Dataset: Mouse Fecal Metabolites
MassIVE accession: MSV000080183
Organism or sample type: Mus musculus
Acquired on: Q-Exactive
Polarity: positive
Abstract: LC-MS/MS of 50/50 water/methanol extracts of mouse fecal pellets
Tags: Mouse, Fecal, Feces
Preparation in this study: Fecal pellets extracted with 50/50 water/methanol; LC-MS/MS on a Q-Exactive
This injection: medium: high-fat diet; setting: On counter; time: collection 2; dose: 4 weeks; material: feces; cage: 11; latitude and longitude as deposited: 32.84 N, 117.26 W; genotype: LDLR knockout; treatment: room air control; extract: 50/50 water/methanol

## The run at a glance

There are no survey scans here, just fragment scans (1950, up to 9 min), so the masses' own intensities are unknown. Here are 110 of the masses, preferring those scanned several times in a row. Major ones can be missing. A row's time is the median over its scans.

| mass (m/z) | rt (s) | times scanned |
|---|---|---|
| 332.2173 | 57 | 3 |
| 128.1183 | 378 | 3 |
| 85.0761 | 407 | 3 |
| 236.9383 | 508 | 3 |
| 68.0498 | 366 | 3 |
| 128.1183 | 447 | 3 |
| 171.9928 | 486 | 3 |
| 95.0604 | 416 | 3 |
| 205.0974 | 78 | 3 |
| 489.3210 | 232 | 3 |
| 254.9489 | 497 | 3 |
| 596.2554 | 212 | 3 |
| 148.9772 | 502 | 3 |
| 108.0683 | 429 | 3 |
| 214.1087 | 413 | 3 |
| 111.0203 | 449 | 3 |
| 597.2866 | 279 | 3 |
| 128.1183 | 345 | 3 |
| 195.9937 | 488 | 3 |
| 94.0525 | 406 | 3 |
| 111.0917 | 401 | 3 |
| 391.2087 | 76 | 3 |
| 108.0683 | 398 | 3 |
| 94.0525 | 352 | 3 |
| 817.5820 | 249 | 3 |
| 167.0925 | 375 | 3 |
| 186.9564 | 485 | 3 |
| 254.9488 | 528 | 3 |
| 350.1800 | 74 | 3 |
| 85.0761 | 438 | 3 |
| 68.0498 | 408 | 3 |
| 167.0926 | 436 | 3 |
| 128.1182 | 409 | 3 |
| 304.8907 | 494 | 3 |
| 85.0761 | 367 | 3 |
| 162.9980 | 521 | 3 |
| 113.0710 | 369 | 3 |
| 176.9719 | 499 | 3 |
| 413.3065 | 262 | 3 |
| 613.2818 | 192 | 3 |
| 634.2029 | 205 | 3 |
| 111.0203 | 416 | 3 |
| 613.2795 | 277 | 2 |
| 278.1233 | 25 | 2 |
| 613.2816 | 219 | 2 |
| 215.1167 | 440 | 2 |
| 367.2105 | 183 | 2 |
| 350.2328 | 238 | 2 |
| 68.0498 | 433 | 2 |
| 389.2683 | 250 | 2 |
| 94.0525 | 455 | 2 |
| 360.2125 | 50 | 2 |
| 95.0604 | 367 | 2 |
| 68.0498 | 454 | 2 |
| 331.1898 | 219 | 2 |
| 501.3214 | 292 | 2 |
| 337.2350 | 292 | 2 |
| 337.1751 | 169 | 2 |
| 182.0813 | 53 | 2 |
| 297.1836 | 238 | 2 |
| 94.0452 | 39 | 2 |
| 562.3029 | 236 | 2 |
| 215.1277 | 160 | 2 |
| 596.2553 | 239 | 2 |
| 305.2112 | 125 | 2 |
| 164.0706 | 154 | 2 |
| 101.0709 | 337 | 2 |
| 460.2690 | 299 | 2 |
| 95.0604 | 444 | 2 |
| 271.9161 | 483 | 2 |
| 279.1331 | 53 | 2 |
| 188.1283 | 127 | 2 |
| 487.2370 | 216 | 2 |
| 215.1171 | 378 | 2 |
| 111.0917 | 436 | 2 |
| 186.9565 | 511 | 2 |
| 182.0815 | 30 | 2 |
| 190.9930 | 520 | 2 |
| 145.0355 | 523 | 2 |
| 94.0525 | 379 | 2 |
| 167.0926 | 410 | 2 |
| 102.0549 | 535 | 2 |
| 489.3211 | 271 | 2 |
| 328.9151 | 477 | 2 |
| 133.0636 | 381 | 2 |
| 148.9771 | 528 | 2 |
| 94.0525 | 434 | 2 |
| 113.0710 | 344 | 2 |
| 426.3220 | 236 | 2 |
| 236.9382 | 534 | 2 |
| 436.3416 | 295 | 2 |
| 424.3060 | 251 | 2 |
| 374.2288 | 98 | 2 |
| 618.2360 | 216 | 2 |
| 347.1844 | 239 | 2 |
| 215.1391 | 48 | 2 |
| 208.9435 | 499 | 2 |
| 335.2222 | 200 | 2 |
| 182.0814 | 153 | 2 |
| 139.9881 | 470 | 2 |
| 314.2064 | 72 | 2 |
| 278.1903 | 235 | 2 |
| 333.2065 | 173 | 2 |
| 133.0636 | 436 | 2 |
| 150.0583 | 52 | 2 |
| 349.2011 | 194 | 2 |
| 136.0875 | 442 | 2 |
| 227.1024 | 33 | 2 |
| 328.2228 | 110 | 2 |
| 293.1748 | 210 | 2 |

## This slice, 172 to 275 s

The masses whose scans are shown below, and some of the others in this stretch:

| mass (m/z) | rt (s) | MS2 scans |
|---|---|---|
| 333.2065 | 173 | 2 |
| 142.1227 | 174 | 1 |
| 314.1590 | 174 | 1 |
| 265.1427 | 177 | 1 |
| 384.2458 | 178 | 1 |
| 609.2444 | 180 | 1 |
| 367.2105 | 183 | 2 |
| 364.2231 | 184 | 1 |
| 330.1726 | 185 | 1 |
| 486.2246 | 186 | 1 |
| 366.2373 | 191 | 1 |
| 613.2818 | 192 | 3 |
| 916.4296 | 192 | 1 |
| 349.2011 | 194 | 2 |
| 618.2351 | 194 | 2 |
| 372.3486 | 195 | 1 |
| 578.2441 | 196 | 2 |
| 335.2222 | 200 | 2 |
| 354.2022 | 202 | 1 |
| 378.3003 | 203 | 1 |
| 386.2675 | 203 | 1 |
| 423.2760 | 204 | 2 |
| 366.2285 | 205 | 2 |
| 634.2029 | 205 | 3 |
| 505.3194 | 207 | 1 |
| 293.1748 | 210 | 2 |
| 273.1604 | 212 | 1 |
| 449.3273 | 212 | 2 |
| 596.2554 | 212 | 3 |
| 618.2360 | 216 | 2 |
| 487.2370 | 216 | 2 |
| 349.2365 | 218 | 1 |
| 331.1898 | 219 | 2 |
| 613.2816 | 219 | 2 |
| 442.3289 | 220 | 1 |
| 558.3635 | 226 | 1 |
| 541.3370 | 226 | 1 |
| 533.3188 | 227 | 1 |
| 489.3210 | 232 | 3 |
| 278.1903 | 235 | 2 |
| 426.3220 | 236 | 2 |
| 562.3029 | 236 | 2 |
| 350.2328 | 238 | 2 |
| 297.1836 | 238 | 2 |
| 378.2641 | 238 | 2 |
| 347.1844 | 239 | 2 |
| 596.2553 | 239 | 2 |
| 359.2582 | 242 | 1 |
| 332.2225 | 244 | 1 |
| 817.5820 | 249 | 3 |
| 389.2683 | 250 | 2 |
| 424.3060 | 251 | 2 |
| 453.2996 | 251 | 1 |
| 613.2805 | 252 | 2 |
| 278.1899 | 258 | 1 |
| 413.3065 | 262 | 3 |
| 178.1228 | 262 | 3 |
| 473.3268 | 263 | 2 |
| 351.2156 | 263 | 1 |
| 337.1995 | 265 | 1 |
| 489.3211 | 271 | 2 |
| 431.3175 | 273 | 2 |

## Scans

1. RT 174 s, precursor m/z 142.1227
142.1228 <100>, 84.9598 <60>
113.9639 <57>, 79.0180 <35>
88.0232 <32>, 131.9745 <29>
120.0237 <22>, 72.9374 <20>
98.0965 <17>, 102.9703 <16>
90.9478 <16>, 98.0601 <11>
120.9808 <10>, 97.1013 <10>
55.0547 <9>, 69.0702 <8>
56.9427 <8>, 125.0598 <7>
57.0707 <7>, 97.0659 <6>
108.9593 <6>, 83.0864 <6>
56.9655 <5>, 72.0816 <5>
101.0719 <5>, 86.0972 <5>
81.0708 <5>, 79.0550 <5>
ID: Tentative composition C8H16NO+. Another ion of the same compound would help confirm this. Some main peaks are unassigned, so the spectrum may be mixed.

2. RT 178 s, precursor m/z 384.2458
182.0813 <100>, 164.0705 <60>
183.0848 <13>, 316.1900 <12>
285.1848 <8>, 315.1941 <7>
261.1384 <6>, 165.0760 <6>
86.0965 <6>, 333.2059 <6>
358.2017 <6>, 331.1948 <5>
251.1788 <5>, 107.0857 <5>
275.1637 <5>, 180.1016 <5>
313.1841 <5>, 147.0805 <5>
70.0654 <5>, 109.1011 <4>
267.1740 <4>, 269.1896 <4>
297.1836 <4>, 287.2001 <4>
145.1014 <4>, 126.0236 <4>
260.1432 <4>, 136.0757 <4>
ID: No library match. Formula: undetermined. Fragments with one fitting formula: 107.0857 C8H11+, 86.0965 C5H12N+.

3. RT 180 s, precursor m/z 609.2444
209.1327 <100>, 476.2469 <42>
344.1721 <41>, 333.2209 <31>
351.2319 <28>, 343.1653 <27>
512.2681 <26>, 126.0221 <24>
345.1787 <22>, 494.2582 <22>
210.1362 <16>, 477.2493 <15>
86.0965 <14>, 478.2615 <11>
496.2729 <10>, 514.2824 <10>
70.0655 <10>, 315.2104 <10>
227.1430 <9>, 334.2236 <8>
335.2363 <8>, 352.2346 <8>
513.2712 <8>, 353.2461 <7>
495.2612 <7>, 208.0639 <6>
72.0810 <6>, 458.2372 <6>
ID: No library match. Formula: undetermined. Fragments with one fitting formula: 86.0965 C5H12N+, 72.0810 C4H10N+, 70.0655 C4H8N+.

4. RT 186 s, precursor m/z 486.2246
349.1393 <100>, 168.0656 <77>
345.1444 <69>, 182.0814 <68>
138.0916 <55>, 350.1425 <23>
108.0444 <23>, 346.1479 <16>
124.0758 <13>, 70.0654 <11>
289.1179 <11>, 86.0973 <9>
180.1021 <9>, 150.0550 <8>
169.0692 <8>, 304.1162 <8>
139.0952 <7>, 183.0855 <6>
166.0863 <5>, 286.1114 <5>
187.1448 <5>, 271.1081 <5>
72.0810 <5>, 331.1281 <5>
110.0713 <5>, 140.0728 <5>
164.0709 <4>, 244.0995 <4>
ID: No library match. Formula: undetermined. Fragments with one fitting formula: 138.0916 C8H12NO+, 86.0973 C5H12N+, 70.0654 C4H8N+.

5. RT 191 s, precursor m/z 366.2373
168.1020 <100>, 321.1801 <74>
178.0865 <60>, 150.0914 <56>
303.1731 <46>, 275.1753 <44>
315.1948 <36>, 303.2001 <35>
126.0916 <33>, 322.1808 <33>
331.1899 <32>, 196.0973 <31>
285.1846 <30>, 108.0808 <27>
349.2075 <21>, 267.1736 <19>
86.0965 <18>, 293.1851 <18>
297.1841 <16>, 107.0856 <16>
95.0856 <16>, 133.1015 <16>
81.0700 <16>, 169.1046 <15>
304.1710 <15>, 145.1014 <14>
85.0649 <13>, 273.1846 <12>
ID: Reads as calcium adduct ion (CaC15H38N2O5+).

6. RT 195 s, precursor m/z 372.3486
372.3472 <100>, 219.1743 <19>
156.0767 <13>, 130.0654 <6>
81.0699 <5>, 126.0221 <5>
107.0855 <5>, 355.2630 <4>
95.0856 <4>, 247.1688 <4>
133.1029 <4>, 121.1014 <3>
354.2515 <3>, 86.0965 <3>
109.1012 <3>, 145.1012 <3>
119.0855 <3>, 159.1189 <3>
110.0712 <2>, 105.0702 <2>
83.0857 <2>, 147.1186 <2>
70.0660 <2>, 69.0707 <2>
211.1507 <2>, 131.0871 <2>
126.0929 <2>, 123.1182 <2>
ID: Tentative composition C22H46NO3+. This scan alone may not settle the call.

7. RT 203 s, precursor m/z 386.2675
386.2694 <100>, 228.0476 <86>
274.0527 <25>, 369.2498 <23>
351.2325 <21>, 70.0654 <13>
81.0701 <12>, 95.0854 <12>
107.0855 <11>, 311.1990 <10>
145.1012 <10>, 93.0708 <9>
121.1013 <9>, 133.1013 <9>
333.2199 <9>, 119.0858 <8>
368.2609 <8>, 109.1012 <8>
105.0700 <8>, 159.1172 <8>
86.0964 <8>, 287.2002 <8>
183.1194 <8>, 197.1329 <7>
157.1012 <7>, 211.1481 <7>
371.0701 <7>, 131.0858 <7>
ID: Tentative composition C24H36NO3+. This scan alone may not settle the call.

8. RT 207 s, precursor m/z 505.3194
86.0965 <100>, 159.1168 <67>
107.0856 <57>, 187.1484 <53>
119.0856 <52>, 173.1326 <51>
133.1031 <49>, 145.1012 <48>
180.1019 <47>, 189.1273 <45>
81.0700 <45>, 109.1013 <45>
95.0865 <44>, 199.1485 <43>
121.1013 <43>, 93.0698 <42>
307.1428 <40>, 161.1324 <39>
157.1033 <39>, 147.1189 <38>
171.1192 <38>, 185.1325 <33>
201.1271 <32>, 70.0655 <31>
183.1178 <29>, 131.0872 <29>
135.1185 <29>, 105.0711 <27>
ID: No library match. Formula: undetermined. Fragments with one fitting formula: 173.1326 C13H17+, 161.1324 C12H17+, 159.1168 C12H15+, 145.1012 C11H13+, 121.1013 C9H13+, 119.0856 C9H11+, 109.1013 C8H13+, 107.0856 C8H11+, 95.0865 C7H11+, 93.0698 C7H9+, 86.0965 C5H12N+, 81.0700 C6H9+, 70.0655 C4H8N+. Possible markers: 86.0965 (leucine or isoleucine immonium), 70.0655 (proline immonium).

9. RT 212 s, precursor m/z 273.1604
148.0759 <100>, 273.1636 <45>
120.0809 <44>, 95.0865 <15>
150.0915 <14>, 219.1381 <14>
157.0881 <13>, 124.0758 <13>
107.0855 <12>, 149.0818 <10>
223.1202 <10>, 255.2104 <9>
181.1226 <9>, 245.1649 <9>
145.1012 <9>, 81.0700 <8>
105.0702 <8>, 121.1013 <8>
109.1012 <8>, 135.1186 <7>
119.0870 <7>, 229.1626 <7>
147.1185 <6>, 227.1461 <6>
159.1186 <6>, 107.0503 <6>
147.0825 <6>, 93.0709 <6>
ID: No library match. Tentative formulas, best first: C16H21N2O2+ 0.14. Fragments with one fitting formula: 145.1012 C11H13+, 121.1013 C9H13+, 120.0809 C8H10N+, 109.1012 C8H13+, 107.0855 C8H11+, 105.0702 C8H9+, 95.0865 C7H11+, 93.0709 C7H9+, 81.0700 C6H9+. Possible markers: 120.0809 (phenylalanine immonium).

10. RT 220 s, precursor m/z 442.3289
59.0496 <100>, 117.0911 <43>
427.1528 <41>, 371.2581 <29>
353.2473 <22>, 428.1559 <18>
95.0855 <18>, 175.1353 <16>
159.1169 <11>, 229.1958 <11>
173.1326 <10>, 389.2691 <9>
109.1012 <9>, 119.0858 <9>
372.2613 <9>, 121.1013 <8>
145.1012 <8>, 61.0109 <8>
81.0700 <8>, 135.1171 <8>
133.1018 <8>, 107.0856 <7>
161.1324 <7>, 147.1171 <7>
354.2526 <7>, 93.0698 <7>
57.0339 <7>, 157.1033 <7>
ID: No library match. Formula: undetermined. Fragments with one fitting formula: 173.1326 C13H17+, 161.1324 C12H17+, 159.1169 C12H15+, 147.1171 C11H15+, 145.1012 C11H13+, 135.1171 C10H15+, 133.1018 C10H13+, 121.1013 C9H13+, 119.0858 C9H11+, 109.1012 C8H13+, 107.0856 C8H11+, 95.0855 C7H11+, 93.0698 C7H9+, 81.0700 C6H9+, 59.0496 C3H7O+, 57.0339 C3H5O+.

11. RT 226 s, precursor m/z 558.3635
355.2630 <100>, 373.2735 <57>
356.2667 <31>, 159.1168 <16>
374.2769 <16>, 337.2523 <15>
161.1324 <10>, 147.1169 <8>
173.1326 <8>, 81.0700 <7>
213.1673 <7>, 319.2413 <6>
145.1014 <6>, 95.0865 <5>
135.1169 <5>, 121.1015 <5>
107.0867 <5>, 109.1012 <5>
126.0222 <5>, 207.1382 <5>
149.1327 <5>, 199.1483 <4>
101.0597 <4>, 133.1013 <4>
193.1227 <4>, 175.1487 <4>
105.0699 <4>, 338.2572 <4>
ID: C29H52NO9+; most likely C29H48O9 as [M+NH4]+. No structure assigned. Some main peaks are unassigned, so the spectrum may be mixed.

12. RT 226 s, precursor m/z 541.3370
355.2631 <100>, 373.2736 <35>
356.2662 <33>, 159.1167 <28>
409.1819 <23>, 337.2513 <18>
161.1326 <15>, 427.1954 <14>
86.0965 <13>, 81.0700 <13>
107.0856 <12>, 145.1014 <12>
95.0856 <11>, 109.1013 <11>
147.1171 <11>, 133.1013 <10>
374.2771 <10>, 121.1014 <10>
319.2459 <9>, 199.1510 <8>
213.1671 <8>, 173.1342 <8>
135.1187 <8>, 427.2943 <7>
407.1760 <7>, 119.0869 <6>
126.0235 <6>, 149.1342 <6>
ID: Appears at about the same time as scan 11, and together they fit one molecule, C29H48O9, as [M+NH4]+ there and [M+H]+ here. Going by this scan only: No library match. Formula: undetermined. Fragments with one fitting formula: 161.1326 C12H17+, 159.1167 C12H15+, 147.1171 C11H15+, 145.1014 C11H13+, 133.1013 C10H13+, 121.1014 C9H13+, 109.1013 C8H13+, 107.0856 C8H11+, 95.0856 C7H11+, 86.0965 C5H12N+, 81.0700 C6H9+.

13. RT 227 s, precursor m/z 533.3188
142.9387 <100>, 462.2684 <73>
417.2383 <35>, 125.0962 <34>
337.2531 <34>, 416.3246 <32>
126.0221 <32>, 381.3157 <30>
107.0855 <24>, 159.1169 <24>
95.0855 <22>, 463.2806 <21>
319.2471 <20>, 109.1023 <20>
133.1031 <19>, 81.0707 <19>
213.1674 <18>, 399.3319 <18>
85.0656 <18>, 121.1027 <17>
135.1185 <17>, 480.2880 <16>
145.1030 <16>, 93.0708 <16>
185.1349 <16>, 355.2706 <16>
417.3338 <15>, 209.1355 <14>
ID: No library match. Formula: undetermined. Fragments with one fitting formula: 159.1169 C12H15+, 107.0855 C8H11+, 95.0855 C7H11+, 93.0708 C7H9+, 85.0656 C5H9O+, 81.0707 C6H9+.

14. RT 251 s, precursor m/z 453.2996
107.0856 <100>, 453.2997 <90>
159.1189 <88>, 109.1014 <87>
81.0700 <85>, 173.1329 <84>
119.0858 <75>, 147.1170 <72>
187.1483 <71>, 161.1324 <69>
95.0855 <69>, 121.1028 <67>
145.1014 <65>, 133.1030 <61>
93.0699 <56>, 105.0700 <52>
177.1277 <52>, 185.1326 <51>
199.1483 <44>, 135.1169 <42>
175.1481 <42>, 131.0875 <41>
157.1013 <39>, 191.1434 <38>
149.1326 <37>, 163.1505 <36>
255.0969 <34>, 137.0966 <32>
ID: Tentative composition C29H41O4+.
Peak assignments:
  81.0700 C6H9+
  93.0699 C7H9+
  95.0855 C7H11+
  105.0700 C8H9+
  107.0856 C8H11+
  109.1014 C8H13+
  119.0858 C9H11+
  135.1169 C10H15+
  137.0966 C9H13O+
  145.1014 C11H13+
  147.1170 C11H15+
  149.1326 C11H17+
  157.1013 C12H13+
  161.1324 C12H17+
  173.1329 C13H17+
  175.1481 C13H19+
  177.1277 C12H17O+
  185.1326 C14H17+
  187.1483 C14H19+
  191.1434 C13H19O+
  199.1483 C15H19+
  453.2997 C29H41O4+ (precursor)

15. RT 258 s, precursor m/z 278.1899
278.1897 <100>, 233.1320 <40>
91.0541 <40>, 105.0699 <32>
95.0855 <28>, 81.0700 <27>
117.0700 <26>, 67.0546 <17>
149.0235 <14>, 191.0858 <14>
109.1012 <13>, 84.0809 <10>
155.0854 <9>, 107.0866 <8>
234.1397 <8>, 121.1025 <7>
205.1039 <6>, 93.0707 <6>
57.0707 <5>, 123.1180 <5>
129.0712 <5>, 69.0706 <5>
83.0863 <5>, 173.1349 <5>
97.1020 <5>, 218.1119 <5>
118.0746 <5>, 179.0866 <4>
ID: Ion formula C20H24N+; adduct and structure open. Likely class: Dibenzocycloheptenes.
Peak assignments:
  57.0707 C4H9+
  67.0546 C5H7+
  69.0706 C5H9+
  81.0700 C6H9+ (C14H15N lost)
  83.0863 C6H11+ (C14H13N lost)
  84.0809 C5H10N+ (C15H14 lost)
  91.0541 C7H7+ (C13H17N lost)
  93.0707 C7H9+ (C13H15N lost)
  95.0855 C7H11+ (C13H13N lost)
  97.1020 C7H13+ (C13H11N lost)
  105.0699 C8H9+ (C12H15N lost)
  107.0866 C8H11+ (C12H13N lost)
  109.1012 C8H13+ (C12H11N lost)
  117.0700 C9H9+ (C11H15N lost)
  155.0854 C12H11+ (C8H13N lost)
  179.0866 C14H11+ (C6H13N lost)
  191.0858 C15H11+ (C5H13N lost)
  233.1320 C18H17+ (C2H7N lost)
  234.1397 C18H18+•
  278.1897 C20H24N+ (precursor)

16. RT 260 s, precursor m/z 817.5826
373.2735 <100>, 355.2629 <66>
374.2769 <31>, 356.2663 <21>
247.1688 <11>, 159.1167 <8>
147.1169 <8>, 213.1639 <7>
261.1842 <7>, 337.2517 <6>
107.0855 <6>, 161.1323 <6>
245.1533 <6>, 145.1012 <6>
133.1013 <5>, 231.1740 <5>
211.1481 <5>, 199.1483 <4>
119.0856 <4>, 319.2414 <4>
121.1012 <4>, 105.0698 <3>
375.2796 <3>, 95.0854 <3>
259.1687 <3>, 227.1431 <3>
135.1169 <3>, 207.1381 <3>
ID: Ion formula C48H81O10+; adduct and structure open.
Peak assignments:
  107.0855 C8H11+
  133.1013 C10H13+
  145.1012 C11H13+
  147.1169 C11H15+
  159.1167 C12H15+
  161.1323 C12H17+
  211.1481 C16H19+
  213.1639 C16H21+
  231.1740 C16H23O+
  245.1533 C16H21O2+
  247.1688 C16H23O2+
  261.1842 C17H25O2+
  337.2517 C24H33O+
  355.2629 C24H35O2+
  373.2735 C24H37O3+

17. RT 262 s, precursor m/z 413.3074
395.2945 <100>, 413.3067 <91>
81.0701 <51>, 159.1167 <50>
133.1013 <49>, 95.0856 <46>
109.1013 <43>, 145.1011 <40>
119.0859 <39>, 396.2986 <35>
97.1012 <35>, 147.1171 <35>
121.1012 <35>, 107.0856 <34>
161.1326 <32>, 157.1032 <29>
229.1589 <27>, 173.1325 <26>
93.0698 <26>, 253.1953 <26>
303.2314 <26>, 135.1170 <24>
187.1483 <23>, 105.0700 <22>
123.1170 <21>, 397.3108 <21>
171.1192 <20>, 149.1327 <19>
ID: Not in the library, but it fragments like Elemonic acid (CC(C)=CCCC(C(=O)O)C1CCC2(C)C3=C(CCC12C)C1(C)CCC(=O)C(C)(C)C1CC3) offset by -42.0470 = -C3H6. Likely C27H40O3, observed as [M+H]+. The link is tentative.
Peak assignments:
  81.0701 C6H9+
  93.0698 C7H9+
  95.0856 C7H11+
  105.0700 C8H9+
  107.0856 C8H11+
  109.1013 C8H13+
  119.0859 C9H11+
  121.1012 C9H13+
  123.1170 C9H15+
  133.1013 C10H13+
  135.1170 C10H15+
  145.1011 C11H13+
  147.1171 C11H15+
  149.1327 C11H17+
  159.1167 C12H15+
  161.1326 C12H17+
  173.1325 C13H17+
  187.1483 C14H19+
  229.1589 C16H21O+ (C11H20O2 lost)
  253.1953 C19H25+ (C8H16O3 lost)
  395.2945 C27H39O2+ (H2O lost)
  413.3067 C27H41O3+ (precursor)

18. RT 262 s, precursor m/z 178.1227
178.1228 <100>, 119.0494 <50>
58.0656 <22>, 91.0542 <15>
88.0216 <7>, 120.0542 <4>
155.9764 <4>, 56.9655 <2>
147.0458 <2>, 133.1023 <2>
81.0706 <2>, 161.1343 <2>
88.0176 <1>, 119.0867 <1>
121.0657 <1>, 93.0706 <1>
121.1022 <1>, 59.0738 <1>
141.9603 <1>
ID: Ion formula C11H16NO+; adduct and structure open.
Peak assignments:
  58.0656 C3H8N+ (C8H8O lost)
  91.0542 C7H7+ (C4H9NO lost)
  119.0494 C8H7O+ (C3H9N lost)
  178.1228 C11H16NO+ (precursor)
Ranked candidates for C11H16NO [M]+:
  0.28 (3-formylphenyl)methyl-trimethylazanium, C[N+](C)(C)Cc1cccc(C=O)c1
  0.27 (2-formylphenyl)methyl-trimethylazanium, C[N+](C)(C)Cc1ccccc1C=O
  0.16 trimethyl(phenacyl)azanium, C[N+](C)(C)CC(=O)c1ccccc1
  0.04 (4-formylphenyl)methyl-trimethylazanium, C[N+](C)(C)Cc1ccc(C=O)cc1
  0.25 something else

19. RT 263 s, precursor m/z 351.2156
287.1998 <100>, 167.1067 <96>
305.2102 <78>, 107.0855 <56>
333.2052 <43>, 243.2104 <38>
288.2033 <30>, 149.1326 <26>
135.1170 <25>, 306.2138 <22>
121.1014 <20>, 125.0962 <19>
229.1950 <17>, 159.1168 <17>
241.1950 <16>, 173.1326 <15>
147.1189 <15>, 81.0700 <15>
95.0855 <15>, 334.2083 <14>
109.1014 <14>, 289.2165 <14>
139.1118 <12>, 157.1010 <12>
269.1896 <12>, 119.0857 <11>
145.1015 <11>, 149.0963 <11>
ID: Ion formula C20H31O5+; adduct and structure open.
Peak assignments:
  81.0700 C6H9+
  95.0855 C7H11+
  107.0855 C8H11+
  109.1014 C8H13+
  119.0857 C9H11+
  121.1014 C9H13+
  125.0962 C8H13O+
  135.1170 C10H15+
  139.1118 C9H15O+
  145.1015 C11H13+
  149.0963 C10H13O+
  149.1326 C11H17+
  157.1010 C12H13+ (C8H18O5 lost)
  159.1168 C12H15+ (C8H16O5 lost)
  167.1067 C10H15O2+ (C10H16O3 lost)
  173.1326 C13H17+ (C7H14O5 lost)
  229.1950 C17H25+ (C3H6O5 lost)
  241.1950 C18H25+ (C2H6O5 lost)
  243.2104 C18H27+ (C2H4O5 lost)
  269.1896 C19H25O+
  287.1998 C19H27O2+ (CH2O2 + H2O lost)
  289.2165 C19H29O2+ (CH2O3 lost)
  305.2102 C19H29O3+ (CH2O2 lost)
  333.2052 C20H29O4+ (H2O lost)

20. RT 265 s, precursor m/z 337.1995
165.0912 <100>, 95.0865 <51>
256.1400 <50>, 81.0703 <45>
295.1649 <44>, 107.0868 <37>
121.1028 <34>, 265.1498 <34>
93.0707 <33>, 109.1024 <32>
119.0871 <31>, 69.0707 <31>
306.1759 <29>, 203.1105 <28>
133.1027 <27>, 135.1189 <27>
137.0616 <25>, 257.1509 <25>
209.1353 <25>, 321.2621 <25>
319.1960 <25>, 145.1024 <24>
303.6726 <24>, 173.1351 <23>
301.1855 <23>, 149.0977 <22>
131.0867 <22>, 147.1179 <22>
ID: Ion formula C19H29O5+; adduct and structure open. This scan alone may not settle the call. Some main peaks are unassigned, so the spectrum may be mixed.

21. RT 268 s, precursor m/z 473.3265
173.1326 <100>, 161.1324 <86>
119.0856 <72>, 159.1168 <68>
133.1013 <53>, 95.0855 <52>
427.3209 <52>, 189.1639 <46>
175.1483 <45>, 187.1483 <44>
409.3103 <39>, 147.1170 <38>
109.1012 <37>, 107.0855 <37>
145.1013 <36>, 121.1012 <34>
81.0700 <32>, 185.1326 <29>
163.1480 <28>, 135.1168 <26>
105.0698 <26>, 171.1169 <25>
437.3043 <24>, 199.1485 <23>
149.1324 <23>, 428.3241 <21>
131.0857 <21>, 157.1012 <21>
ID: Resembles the [M+H]+ spectrum of Platanic acid (CC(=O)C1CCC2(C(=O)O)CCC3(C)C(CCC4C5(C)CCC(O)C(C)(C)C5CCC43C)C12, m/z 459.3469); the precursor differs by +O -H2. Ion C29H45O5+, neutral C29H44O5. Likely change: CH2 oxidized to a carbonyl. Treat the relationship as a lead only.
Peak assignments:
  81.0700 C6H9+
  95.0855 C7H11+
  105.0698 C8H9+
  107.0855 C8H11+
  109.1012 C8H13+
  119.0856 C9H11+
  121.1012 C9H13+
  131.0857 C10H11+
  133.1013 C10H13+
  135.1168 C10H15+
  145.1013 C11H13+
  147.1170 C11H15+
  149.1324 C11H17+
  159.1168 C12H15+
  161.1324 C12H17+
  163.1480 C12H19+
  171.1169 C13H15+
  173.1326 C13H17+
  175.1483 C13H19+
  185.1326 C14H17+
  187.1483 C14H19+
  189.1639 C14H21+
  409.3103 C28H41O2+ (CH2O2 + H2O lost)
  427.3209 C28H43O3+ (CH2O2 lost)
  437.3043 C29H41O3+ (2 H2O lost)

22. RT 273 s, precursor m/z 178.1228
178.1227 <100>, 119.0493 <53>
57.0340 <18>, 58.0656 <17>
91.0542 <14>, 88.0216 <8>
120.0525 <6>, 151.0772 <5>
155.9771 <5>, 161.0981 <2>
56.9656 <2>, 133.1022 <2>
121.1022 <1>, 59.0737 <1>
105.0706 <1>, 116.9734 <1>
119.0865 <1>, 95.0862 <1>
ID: Ion formula C11H16NO+; adduct and structure open.
Peak assignments:
  57.0340 C3H5O+ (C8H11N lost)
  58.0656 C3H8N+ (C8H8O lost)
  91.0542 C7H7+ (C4H9NO lost)
  119.0493 C8H7O+ (C3H9N lost)
  178.1227 C11H16NO+ (precursor)
Ranked candidates for C11H16NO [M]+:
  0.27 (3-formylphenyl)methyl-trimethylazanium, C[N+](C)(C)Cc1cccc(C=O)c1
  0.27 (2-formylphenyl)methyl-trimethylazanium, C[N+](C)(C)Cc1ccccc1C=O
  0.16 trimethyl(phenacyl)azanium, C[N+](C)(C)CC(=O)c1ccccc1
  0.04 (4-formylphenyl)methyl-trimethylazanium, C[N+](C)(C)Cc1ccc(C=O)cc1
  0.26 something else

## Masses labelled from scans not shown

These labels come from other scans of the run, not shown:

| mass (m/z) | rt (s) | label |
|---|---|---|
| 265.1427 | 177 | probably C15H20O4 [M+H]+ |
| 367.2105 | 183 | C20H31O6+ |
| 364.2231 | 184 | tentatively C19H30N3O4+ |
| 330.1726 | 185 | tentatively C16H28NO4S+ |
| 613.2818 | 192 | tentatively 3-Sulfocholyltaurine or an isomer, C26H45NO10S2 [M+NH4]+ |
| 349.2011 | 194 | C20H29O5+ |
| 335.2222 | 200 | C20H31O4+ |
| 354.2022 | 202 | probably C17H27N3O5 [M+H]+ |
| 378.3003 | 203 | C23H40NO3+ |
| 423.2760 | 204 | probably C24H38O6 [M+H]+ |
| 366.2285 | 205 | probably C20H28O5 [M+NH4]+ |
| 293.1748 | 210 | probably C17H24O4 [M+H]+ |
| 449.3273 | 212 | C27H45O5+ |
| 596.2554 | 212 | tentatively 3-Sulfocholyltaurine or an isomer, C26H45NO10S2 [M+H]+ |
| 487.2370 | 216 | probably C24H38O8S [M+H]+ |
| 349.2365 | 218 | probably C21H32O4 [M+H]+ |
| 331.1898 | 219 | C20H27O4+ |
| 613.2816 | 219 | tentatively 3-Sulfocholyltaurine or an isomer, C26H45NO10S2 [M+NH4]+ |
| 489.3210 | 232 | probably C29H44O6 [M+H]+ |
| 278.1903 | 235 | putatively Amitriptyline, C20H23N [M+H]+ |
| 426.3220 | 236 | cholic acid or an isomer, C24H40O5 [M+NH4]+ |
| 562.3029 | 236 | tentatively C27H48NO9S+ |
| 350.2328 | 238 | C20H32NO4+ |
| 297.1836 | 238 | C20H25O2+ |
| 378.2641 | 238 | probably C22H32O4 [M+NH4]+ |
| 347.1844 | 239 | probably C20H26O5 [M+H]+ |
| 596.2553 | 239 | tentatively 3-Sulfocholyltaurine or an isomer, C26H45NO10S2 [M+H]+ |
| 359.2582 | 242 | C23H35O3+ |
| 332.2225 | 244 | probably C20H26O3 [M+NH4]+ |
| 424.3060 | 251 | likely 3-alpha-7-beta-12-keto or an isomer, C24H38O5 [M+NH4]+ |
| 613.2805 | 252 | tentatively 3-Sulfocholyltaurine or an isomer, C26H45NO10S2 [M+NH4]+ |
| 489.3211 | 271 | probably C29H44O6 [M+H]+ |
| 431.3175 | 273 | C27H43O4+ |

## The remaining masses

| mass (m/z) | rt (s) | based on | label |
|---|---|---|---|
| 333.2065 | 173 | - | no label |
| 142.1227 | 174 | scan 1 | tentatively C8H16NO+ (the spectrum may be mixed) |
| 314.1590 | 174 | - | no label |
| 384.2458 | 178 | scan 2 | no label |
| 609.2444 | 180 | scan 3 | no label |
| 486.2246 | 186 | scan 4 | no label |
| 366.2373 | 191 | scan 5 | probably a calcium adduct ion |
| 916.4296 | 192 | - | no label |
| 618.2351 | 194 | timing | probably [M+Na]+ of the molecule that gives 613.2818 (tentatively 3-Sulfocholyltaurine or an isomer) |
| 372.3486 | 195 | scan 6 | tentatively C22H46NO3+ |
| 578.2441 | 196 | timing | probably [M+H-H2O]+ of the molecule that gives 613.2818 (tentatively 3-Sulfocholyltaurine or an isomer) |
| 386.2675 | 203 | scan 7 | tentatively C24H36NO3+ |
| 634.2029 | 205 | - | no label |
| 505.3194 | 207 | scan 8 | no label |
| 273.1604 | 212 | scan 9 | no label |
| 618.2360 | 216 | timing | probably [M+Na]+ of the molecule that gives 596.2554 (tentatively 3-Sulfocholyltaurine or an isomer) |
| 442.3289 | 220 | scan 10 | no label |
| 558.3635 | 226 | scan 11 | probably C29H48O9 [M+NH4]+ (the spectrum may be mixed) |
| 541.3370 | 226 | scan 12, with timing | probably [M+H]+ of the molecule that gives 558.3635 (C29H48O9) |
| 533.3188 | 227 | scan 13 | no label |
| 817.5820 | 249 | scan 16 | C48H81O10+ |
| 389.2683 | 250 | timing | probably [M+H-H2O]+ of the molecule that gives 424.3060 (likely 3-alpha-7-beta-12-keto or an isomer) |
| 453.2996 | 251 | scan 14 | tentatively C29H41O4+ |
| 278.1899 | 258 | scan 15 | C20H24N+ |
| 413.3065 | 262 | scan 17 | probably C27H40O3 [M+H]+ |
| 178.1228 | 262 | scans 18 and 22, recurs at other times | C11H16NO+ (perhaps background, or a peak's tail) |
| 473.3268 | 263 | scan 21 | probably C29H44O5 [M+H]+ |
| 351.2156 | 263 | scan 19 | C20H31O5+ |
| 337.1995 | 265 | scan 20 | probably C19H29O5+ (the spectrum may be mixed) |

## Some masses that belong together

- At 192 s, 3 masses probably come from one molecule, tentatively 3-Sulfocholyltaurine or an isomer (C26H45NO10S2): 613.2818 [M+NH4]+, 618.2351 [M+Na]+ and 578.2441 [M+H-H2O]+.
- At 212 s, 2 masses probably come from one molecule, tentatively 3-Sulfocholyltaurine or an isomer (C26H45NO10S2): 596.2554 [M+H]+ and 618.2360 [M+Na]+.
- At 226 s, 2 masses probably come from one molecule, C29H48O9: 558.3635 [M+NH4]+ and 541.3370 [M+H]+.
- At 251 s, 2 masses probably come from one molecule, likely 3-alpha-7-beta-12-keto or an isomer (C24H38O5): 424.3060 [M+NH4]+ and 389.2683 [M+H-H2O]+.